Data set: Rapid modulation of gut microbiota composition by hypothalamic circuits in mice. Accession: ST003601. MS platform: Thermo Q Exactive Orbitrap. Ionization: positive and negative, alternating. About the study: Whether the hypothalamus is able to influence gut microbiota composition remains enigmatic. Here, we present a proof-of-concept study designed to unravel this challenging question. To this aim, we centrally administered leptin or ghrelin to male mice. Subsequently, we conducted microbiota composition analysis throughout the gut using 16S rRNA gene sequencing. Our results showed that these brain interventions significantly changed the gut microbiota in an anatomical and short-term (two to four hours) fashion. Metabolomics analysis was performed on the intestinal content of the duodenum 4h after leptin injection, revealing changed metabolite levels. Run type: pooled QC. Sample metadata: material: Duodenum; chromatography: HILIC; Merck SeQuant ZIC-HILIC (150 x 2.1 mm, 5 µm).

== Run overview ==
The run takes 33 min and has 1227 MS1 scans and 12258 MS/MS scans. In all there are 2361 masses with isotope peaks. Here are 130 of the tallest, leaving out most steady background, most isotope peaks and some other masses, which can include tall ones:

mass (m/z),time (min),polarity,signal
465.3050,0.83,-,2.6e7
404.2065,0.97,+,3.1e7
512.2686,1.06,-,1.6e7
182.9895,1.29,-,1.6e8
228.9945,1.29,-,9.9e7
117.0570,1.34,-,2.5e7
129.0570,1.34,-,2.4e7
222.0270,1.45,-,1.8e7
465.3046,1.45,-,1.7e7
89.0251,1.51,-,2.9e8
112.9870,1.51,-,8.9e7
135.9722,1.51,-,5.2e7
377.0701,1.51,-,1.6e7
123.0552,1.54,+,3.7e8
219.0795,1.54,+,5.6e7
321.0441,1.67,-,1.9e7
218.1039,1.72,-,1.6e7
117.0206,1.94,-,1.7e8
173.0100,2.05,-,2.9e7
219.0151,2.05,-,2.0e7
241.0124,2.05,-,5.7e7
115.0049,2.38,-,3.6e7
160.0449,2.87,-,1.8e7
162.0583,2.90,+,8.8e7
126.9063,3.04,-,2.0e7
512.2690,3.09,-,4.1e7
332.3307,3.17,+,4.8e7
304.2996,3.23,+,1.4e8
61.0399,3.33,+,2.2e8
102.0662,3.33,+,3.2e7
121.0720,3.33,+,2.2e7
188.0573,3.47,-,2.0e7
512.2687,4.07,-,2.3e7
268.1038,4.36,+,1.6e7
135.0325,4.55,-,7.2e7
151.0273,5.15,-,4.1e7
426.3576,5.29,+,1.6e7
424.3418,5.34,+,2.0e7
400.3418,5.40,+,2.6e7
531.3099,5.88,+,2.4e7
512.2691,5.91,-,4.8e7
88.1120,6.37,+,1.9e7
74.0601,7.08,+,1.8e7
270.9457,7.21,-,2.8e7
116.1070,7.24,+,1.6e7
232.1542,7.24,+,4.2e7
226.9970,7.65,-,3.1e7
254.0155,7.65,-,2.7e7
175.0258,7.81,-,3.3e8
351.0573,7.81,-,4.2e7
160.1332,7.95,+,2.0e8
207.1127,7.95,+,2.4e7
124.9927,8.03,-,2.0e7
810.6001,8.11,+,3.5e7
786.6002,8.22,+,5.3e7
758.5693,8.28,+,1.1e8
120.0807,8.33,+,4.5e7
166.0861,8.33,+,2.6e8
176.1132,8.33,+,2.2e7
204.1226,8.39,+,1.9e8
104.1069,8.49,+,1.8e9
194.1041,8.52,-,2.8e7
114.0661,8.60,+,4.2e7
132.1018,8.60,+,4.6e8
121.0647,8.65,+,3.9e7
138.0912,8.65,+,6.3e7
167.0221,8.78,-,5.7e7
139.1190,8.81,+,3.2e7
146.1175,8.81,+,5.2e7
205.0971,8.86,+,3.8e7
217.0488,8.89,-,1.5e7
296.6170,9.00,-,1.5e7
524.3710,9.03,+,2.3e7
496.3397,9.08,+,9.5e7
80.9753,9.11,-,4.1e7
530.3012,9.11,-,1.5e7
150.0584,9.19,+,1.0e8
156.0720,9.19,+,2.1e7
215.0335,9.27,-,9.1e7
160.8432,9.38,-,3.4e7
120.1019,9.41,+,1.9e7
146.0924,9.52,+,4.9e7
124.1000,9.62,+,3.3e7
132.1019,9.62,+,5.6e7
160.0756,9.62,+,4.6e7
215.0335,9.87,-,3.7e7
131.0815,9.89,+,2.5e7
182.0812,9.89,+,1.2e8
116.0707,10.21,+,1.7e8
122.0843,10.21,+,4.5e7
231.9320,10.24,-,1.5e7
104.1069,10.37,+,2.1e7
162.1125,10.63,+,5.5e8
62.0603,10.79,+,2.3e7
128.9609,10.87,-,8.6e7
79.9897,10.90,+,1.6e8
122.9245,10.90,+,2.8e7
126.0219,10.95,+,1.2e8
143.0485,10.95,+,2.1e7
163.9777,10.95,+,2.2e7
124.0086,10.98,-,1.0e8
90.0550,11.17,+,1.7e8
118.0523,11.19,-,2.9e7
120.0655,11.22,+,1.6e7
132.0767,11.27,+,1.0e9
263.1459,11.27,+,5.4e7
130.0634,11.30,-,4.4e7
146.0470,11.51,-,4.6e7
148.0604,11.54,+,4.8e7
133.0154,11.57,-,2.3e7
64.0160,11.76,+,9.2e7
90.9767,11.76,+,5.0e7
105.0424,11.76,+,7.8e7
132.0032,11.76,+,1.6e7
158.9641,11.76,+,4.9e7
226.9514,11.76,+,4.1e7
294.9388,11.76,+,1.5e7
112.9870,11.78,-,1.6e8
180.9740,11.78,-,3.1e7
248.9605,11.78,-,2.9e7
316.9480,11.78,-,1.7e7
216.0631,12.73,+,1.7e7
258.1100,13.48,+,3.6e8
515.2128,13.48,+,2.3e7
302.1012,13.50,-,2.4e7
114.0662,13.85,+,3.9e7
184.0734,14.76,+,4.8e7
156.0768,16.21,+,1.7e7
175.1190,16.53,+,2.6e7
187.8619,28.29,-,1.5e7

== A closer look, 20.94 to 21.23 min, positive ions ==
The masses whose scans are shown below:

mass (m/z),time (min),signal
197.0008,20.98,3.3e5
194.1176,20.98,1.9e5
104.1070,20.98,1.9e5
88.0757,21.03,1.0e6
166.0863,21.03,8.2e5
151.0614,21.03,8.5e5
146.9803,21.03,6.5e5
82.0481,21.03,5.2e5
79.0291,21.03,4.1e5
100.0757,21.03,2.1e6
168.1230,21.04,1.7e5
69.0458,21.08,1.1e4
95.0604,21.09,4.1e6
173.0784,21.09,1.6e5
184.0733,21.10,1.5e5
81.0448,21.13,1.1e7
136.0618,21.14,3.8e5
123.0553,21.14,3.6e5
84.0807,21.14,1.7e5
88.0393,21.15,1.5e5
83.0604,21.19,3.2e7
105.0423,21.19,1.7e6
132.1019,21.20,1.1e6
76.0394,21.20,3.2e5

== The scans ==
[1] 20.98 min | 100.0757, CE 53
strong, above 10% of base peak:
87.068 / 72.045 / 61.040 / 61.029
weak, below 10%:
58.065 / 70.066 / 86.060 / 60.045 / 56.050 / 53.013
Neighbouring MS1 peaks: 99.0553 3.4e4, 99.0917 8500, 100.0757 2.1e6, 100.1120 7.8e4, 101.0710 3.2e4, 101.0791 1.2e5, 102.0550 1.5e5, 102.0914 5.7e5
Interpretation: Ion formula C5H10NO+; adduct and structure open.
Peak assignments: 58.065 C3H8N+ (C2H2O lost); 72.045 C3H6NO+ (C2H4 lost)

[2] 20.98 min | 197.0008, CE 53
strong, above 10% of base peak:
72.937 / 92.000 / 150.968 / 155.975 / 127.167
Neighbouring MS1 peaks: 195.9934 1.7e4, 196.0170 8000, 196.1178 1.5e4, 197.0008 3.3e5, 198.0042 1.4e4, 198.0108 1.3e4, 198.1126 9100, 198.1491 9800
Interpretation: Likely inorganic or metal-containing ion.

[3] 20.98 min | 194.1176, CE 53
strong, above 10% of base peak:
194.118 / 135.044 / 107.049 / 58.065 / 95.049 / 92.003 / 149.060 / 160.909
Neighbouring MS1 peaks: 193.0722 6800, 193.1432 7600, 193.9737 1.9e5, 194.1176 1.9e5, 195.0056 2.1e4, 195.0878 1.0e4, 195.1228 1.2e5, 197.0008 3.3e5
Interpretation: Losses from the precursor: C3H9N to 135.044. Low-mass fragments fit 107.049 C7H7O+, 95.049 C6H7O+, 58.065 C3H8N+. The spectrum may be mixed.

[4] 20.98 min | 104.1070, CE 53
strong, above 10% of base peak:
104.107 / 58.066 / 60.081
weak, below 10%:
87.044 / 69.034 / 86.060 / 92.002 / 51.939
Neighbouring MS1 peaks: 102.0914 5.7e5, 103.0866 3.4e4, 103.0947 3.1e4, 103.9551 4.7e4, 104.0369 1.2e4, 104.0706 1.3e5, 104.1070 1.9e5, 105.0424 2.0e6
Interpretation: [M]+ of C5H14NO; a weak lead is Choline, C[N+](C)(C)CCO or something close to it.
Peak assignments: 58.066 C3H8N+ (C2H6O lost); 60.081 C3H10N+ (C2H4O lost); 104.107 C5H14NO+ precursor
Structure candidates for C5H14NO [M]+, most likely first: Choline, C[N+](C)(C)CCO: 44%; none of these: 56%

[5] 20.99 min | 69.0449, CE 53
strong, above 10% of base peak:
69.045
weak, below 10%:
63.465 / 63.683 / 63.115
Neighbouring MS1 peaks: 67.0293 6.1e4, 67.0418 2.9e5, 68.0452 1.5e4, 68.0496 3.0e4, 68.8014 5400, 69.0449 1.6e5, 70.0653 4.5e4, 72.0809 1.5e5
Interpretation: Tentative composition C3H5N2+. Possibly formed in the source.

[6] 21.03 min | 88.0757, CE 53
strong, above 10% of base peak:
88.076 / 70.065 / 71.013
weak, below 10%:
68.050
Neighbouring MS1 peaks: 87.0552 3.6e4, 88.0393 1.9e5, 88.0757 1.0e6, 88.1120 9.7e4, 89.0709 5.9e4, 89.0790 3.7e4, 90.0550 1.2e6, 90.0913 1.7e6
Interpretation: C4H10NO+; most likely C4H9NO as [M+H]+. No structure assigned.
Peak assignments: 70.065 C4H8N+ (H2O lost); 88.076 C4H10NO+ precursor
Structure candidates for C4H9NO [M+H]+, most likely first: 2-(1-Aziridinyl)ethanol, OCCN1CC1: 15%; pyrrolidin-3-ol, OC1CCNC1: 6%; Morpholine, C1COCCN1: 6%; 3-aminobutan-2-one, CC(=O)C(C)N: 4%; none of these: 69%

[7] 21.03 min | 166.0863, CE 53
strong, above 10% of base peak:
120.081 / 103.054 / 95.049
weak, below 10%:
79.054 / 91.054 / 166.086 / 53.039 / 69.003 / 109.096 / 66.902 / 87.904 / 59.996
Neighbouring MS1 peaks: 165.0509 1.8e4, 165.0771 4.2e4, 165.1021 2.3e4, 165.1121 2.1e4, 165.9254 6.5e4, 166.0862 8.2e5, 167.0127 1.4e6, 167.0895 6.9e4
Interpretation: [M+H]+, C9H11NO2, NC(Cc1ccccc1)C(=O)O, Phenylalanine [level 2].
Peak assignments: 53.039 C4H5+ (C5H7NO2 lost); 79.054 C6H7+ (piece *c1ccccc1); 91.054 C7H7+ benzyl/tropylium; 95.049 C6H7O+ (C3H5NO lost); 103.054 C8H7+ (CH5NO2 lost); 120.081 C8H10N+ phenylalanine immonium; 166.086 C9H12NO2+ precursor

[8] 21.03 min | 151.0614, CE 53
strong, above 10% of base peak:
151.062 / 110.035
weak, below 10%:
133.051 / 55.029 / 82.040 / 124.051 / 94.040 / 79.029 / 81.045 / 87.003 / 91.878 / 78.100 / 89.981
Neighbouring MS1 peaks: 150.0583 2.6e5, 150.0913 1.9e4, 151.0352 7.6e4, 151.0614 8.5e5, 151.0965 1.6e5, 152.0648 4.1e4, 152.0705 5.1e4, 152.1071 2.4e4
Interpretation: Level 3: related to the [M+H]+ ion of Hypoxanthine, O=c1[nH]cnc2[nH]cnc12, with +CH2 (+14.0157 Da). Formula C6H6N4O, [M+H]+. The scaffold is a hypothesis.
Peak assignments: 55.029 C2H3N2+ (C4H4N2O lost); 79.029 C4H3N2+ (C2H4N2O lost); 81.045 C4H5N2+ (C2H2N2O lost); 82.040 C3H4N3+ (C3H3NO lost); 94.040 C4H4N3+ (C2H3NO lost); 110.035 C4H4N3O+ (C2H3N lost); 124.051 C5H6N3O+ (HCN lost); 133.051 C6H5N4+ (H2O lost); 151.062 C6H7N4O+ precursor

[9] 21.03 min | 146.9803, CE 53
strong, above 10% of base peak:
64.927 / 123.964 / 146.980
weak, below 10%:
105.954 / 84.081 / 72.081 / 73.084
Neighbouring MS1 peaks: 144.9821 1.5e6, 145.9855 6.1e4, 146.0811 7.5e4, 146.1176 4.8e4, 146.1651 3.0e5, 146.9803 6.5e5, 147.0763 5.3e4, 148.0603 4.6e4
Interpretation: Likely inorganic or metal-containing ion.

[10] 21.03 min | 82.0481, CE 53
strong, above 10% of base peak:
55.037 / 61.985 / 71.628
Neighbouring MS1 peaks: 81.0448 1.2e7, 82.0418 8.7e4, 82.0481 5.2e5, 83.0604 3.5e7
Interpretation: Ion formula C4H5N2+; adduct and structure open. The selected precursor is its M+1 isotope peak.

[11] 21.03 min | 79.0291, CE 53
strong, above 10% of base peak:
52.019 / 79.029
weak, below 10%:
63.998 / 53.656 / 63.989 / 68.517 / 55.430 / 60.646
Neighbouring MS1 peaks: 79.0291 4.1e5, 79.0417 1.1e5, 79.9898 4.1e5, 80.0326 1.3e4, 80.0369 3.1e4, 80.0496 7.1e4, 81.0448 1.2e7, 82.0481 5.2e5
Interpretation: C4H3N2+; most likely C4H2N2 as [M+H]+. No structure assigned.
Peak assignments: 52.019 C3H2N+ (HCN lost); 79.029 C4H3N2+ precursor
Structure candidates for C4H2N2 [M+H]+, most likely first: fumaronitrile, N#CC=CC#N: 12%; 2,6-diazabicyclo[2.2.0]hexa-1(6),2,4-triene, c1nc2ncc1-2: 3%; none of these: 85%

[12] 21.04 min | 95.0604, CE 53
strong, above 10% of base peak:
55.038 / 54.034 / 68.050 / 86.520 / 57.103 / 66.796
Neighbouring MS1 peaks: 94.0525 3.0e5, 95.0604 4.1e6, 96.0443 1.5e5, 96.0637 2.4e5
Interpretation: Ion formula C5H7N2+; adduct and structure open. Some main peaks are unassigned, so the spectrum may be mixed.

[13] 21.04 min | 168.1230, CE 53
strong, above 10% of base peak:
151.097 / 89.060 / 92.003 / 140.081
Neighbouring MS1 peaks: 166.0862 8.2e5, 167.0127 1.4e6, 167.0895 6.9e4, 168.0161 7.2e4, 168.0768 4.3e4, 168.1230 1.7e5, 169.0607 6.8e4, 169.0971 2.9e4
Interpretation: [M+NH4]+ of C6H14O4; a weak lead is Triethylene glycol, OCCOCCOCCO or something close to it. The spectrum may be mixed.
Peak assignments: 89.060 C4H9O2+; 151.097 C6H15O4+ (NH3 lost)
Structure candidates for C6H14O4 [M+NH4]+, most likely first: Triethylene glycol, OCCOCCOCCO: 43%; none of these: 57%

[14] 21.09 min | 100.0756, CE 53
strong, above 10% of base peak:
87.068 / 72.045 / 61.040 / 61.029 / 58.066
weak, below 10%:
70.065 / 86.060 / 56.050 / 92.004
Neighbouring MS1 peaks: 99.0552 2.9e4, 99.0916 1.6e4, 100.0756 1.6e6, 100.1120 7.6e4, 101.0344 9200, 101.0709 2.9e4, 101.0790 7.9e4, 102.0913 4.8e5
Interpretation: Ion formula C5H10NO+; adduct and structure open.
Peak assignments: 58.066 C3H8N+ (C2H2O lost); 70.065 C4H8N+ (CH2O lost); 72.045 C3H6NO+ (C2H4 lost)

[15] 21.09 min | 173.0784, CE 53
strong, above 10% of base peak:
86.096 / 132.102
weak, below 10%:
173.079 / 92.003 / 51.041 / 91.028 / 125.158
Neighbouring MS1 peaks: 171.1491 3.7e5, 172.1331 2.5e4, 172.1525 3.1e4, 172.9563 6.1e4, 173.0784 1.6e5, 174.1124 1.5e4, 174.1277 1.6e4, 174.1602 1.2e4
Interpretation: Unknown.

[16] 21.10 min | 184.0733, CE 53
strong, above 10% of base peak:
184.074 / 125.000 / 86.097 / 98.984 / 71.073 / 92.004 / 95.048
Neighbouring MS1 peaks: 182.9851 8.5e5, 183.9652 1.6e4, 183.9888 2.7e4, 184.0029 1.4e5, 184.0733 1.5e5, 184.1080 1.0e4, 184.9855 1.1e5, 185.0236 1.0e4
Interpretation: Best structure, with high confidence: Phosphocholine, C[N+](C)(C)CCOP(=O)([O-])O (C5H15NO4P, [M]+).
Peak assignments: 86.097 C5H12N+ (H3PO4 lost); 98.984 H4O4P+ (C5H11N lost); 125.000 C2H6O4P+ (C3H9N lost); 184.074 C5H15NO4P+ precursor
Structure candidates for C5H14NO4P [M]+, most likely first: Phosphocholine, C[N+](C)(C)CCOP(=O)([O-])O: 93%; none of these: 7%

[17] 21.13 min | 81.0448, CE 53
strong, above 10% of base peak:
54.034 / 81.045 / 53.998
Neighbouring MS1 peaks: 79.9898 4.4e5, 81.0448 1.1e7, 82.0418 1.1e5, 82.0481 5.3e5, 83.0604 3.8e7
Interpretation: C4H5N2+; most likely C4H4N2 as [M+H]+. No structure assigned.
Peak assignments: 54.034 C3H4N+ (HCN lost); 81.045 C4H5N2+ precursor
Structure candidates for C4H4N2 [M+H]+, most likely first: Pyrimidine, c1cncnc1: 29%; Pyridazine, c1ccnnc1: 7%; Pyrazine, c1cnccn1: 7%; none of these: 57%

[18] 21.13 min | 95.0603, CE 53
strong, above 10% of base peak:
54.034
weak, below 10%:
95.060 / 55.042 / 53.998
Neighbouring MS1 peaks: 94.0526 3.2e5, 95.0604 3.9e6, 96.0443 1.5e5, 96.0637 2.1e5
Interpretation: Ion formula C5H7N2+; adduct and structure open.
Peak assignments: 54.034 C3H4N+ (C2H3N lost); 95.060 C5H7N2+ precursor

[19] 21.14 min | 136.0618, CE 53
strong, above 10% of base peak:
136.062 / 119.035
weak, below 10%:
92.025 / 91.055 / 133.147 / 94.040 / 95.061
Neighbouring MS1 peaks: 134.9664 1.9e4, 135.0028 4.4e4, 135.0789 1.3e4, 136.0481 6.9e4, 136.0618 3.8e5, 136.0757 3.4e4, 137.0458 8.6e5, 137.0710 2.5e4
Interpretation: Ion formula C5H6N5+; adduct and structure open. Class: Imidazopyrimidines.
Peak assignments: 92.025 C4H2N3+ (CH4N2 lost); 94.040 C4H4N3+ (CH2N2 lost); 119.035 C5H3N4+ (NH3 lost); 136.062 C5H6N5+ precursor

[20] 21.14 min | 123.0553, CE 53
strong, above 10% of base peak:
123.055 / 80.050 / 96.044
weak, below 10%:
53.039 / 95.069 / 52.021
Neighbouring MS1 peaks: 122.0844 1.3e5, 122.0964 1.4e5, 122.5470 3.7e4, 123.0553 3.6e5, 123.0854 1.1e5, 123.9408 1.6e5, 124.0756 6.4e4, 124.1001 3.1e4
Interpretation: [M+H]+ of C6H6N2O; a weak lead is Nicotinamide, NC(=O)c1cccnc1 or something close to it.
Peak assignments: 53.039 C4H5+ (C2H2N2O lost); 80.050 C5H6N+ (HNCO lost); 96.044 C5H6NO+ (HCN lost); 123.055 C6H7N2O+ precursor
Structure candidates for C6H6N2O [M+H]+, most likely first: Nicotinamide, NC(=O)c1cccnc1: 48%; Isonicotinamide, NC(=O)c1ccncc1: 9%; none of these: 43%

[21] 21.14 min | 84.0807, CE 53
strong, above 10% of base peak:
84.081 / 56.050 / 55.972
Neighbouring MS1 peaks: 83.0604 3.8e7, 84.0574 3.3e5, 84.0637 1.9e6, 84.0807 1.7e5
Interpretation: Ion formula C5H10N+; adduct and structure open. This scan alone may not settle the call. The spectrum may be mixed.
Peak assignments: 56.050 C3H6N+ (C2H4 lost); 84.081 C5H10N+ precursor
Structure candidates for C5H9N [M+H]+, most likely first: Pentanenitrile, CCCCC#N: 12%; 2-Methylbutyronitrile, CCC(C)C#N: 5%; none of these: 83%

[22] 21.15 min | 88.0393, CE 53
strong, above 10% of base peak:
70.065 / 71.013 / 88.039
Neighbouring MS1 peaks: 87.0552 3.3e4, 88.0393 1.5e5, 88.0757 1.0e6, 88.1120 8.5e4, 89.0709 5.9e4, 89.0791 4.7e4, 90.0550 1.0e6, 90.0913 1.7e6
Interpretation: Ion formula C3H6NO2+; adduct and structure open. The spectrum may be mixed.

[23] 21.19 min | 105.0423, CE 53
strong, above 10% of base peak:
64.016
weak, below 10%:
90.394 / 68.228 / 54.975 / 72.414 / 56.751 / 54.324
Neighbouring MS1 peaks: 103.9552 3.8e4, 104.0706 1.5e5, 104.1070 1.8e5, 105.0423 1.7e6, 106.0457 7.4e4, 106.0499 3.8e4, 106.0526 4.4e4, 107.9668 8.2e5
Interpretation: Tentative composition C4H6N2Na+. This scan alone may not settle the call.
Peak assignments: 64.016 C2H3NNa+ (C2H3N lost)

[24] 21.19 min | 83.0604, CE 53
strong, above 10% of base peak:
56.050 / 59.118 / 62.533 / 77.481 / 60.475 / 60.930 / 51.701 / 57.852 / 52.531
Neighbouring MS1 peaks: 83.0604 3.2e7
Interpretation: Ion formula C4H7N2+; adduct and structure open. This scan alone may not settle the call. Some main peaks are unassigned, so the spectrum may be mixed.

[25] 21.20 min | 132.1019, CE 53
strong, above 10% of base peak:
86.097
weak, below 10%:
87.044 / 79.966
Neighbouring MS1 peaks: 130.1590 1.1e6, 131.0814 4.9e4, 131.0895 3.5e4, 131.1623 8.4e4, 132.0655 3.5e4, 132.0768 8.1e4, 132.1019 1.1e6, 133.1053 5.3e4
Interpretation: C6H14NO2+; most likely C6H13NO2 as [M+H]+. No structure assigned. Class: Carboxylic acids and derivatives.
Peak assignments: 86.097 C5H12N+ (CH2O2 lost); 87.044 C4H7O2+ (C2H7N lost)
Structure candidates for C6H13NO2 [M+H]+, most likely first: Isoleucine, CCC(C)C(N)C(=O)O: 27%; Leucine, CC(C)CC(N)C(=O)O: 4%; none of these: 69%

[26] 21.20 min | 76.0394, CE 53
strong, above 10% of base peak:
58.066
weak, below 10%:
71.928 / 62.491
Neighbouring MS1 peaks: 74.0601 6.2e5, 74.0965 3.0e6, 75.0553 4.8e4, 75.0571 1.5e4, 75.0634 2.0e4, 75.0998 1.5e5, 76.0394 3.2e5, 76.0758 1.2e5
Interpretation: Ion formula C2H6NO2+; adduct and structure open. This scan alone may not settle the call. Some main peaks are unassigned, so the spectrum may be mixed.

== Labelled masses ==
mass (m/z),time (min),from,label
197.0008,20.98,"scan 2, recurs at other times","probably an inorganic or metal-containing ion (perhaps background, or a peak's tail)"
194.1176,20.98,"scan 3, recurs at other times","no label (perhaps background, or a peak's tail)"
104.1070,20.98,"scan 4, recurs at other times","tentatively Choline or an isomer, C5H14NO [M]+ (perhaps background, or a peak's tail)"
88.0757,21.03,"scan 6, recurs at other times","probably C4H9NO [M+H]+ (perhaps background, or a peak's tail)"
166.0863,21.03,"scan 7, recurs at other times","putatively Phenylalanine, C9H11NO2 [M+H]+ (perhaps background, or a peak's tail)"
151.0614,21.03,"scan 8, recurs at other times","probably C6H6N4O [M+H]+ (perhaps background, or a peak's tail)"
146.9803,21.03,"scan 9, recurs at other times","probably an inorganic or metal-containing ion (perhaps background, or a peak's tail)"
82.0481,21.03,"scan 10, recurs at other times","perhaps an isotope peak of C4H5N2+ (perhaps background, or a peak's tail)"
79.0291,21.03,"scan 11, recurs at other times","probably C4H2N2 [M+H]+ (perhaps background, or a peak's tail)"
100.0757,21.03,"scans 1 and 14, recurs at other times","C5H10NO+ (perhaps background, or a peak's tail)"
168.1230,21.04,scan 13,"tentatively Triethylene glycol or an isomer, C6H14O4 [M+NH4]+ (the spectrum may be mixed), usually a lab contaminant"
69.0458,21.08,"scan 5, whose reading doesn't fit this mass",no label
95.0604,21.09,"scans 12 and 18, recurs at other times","probably C5H7N2+ (the spectrum may be mixed) (perhaps background, or a peak's tail)"
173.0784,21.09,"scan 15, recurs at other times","no label (perhaps background, or a peak's tail)"
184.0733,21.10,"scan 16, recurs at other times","Phosphocholine, C5H15NO4P [M]+ (perhaps background, or a peak's tail)"
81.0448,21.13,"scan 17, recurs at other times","probably C4H4N2 [M+H]+ (perhaps background, or a peak's tail)"
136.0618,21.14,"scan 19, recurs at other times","C5H6N5+ (perhaps background, or a peak's tail)"
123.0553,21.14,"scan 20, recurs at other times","tentatively Nicotinamide or an isomer, C6H6N2O [M+H]+ (perhaps background, or a peak's tail)"
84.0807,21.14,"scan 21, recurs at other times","probably C5H10N+ (the spectrum may be mixed) (perhaps background, or a peak's tail)"
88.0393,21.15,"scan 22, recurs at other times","probably C3H6NO2+ (the spectrum may be mixed) (perhaps background, or a peak's tail)"
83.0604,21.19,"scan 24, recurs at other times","probably C4H7N2+ (the spectrum may be mixed) (perhaps background, or a peak's tail)"
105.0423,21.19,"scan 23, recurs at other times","tentatively C4H6N2Na+ (perhaps background, or a peak's tail)"
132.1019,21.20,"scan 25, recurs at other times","probably C6H13NO2 [M+H]+ (perhaps background, or a peak's tail)"
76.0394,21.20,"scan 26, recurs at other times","probably C2H6NO2+ (the spectrum may be mixed) (perhaps background, or a peak's tail)"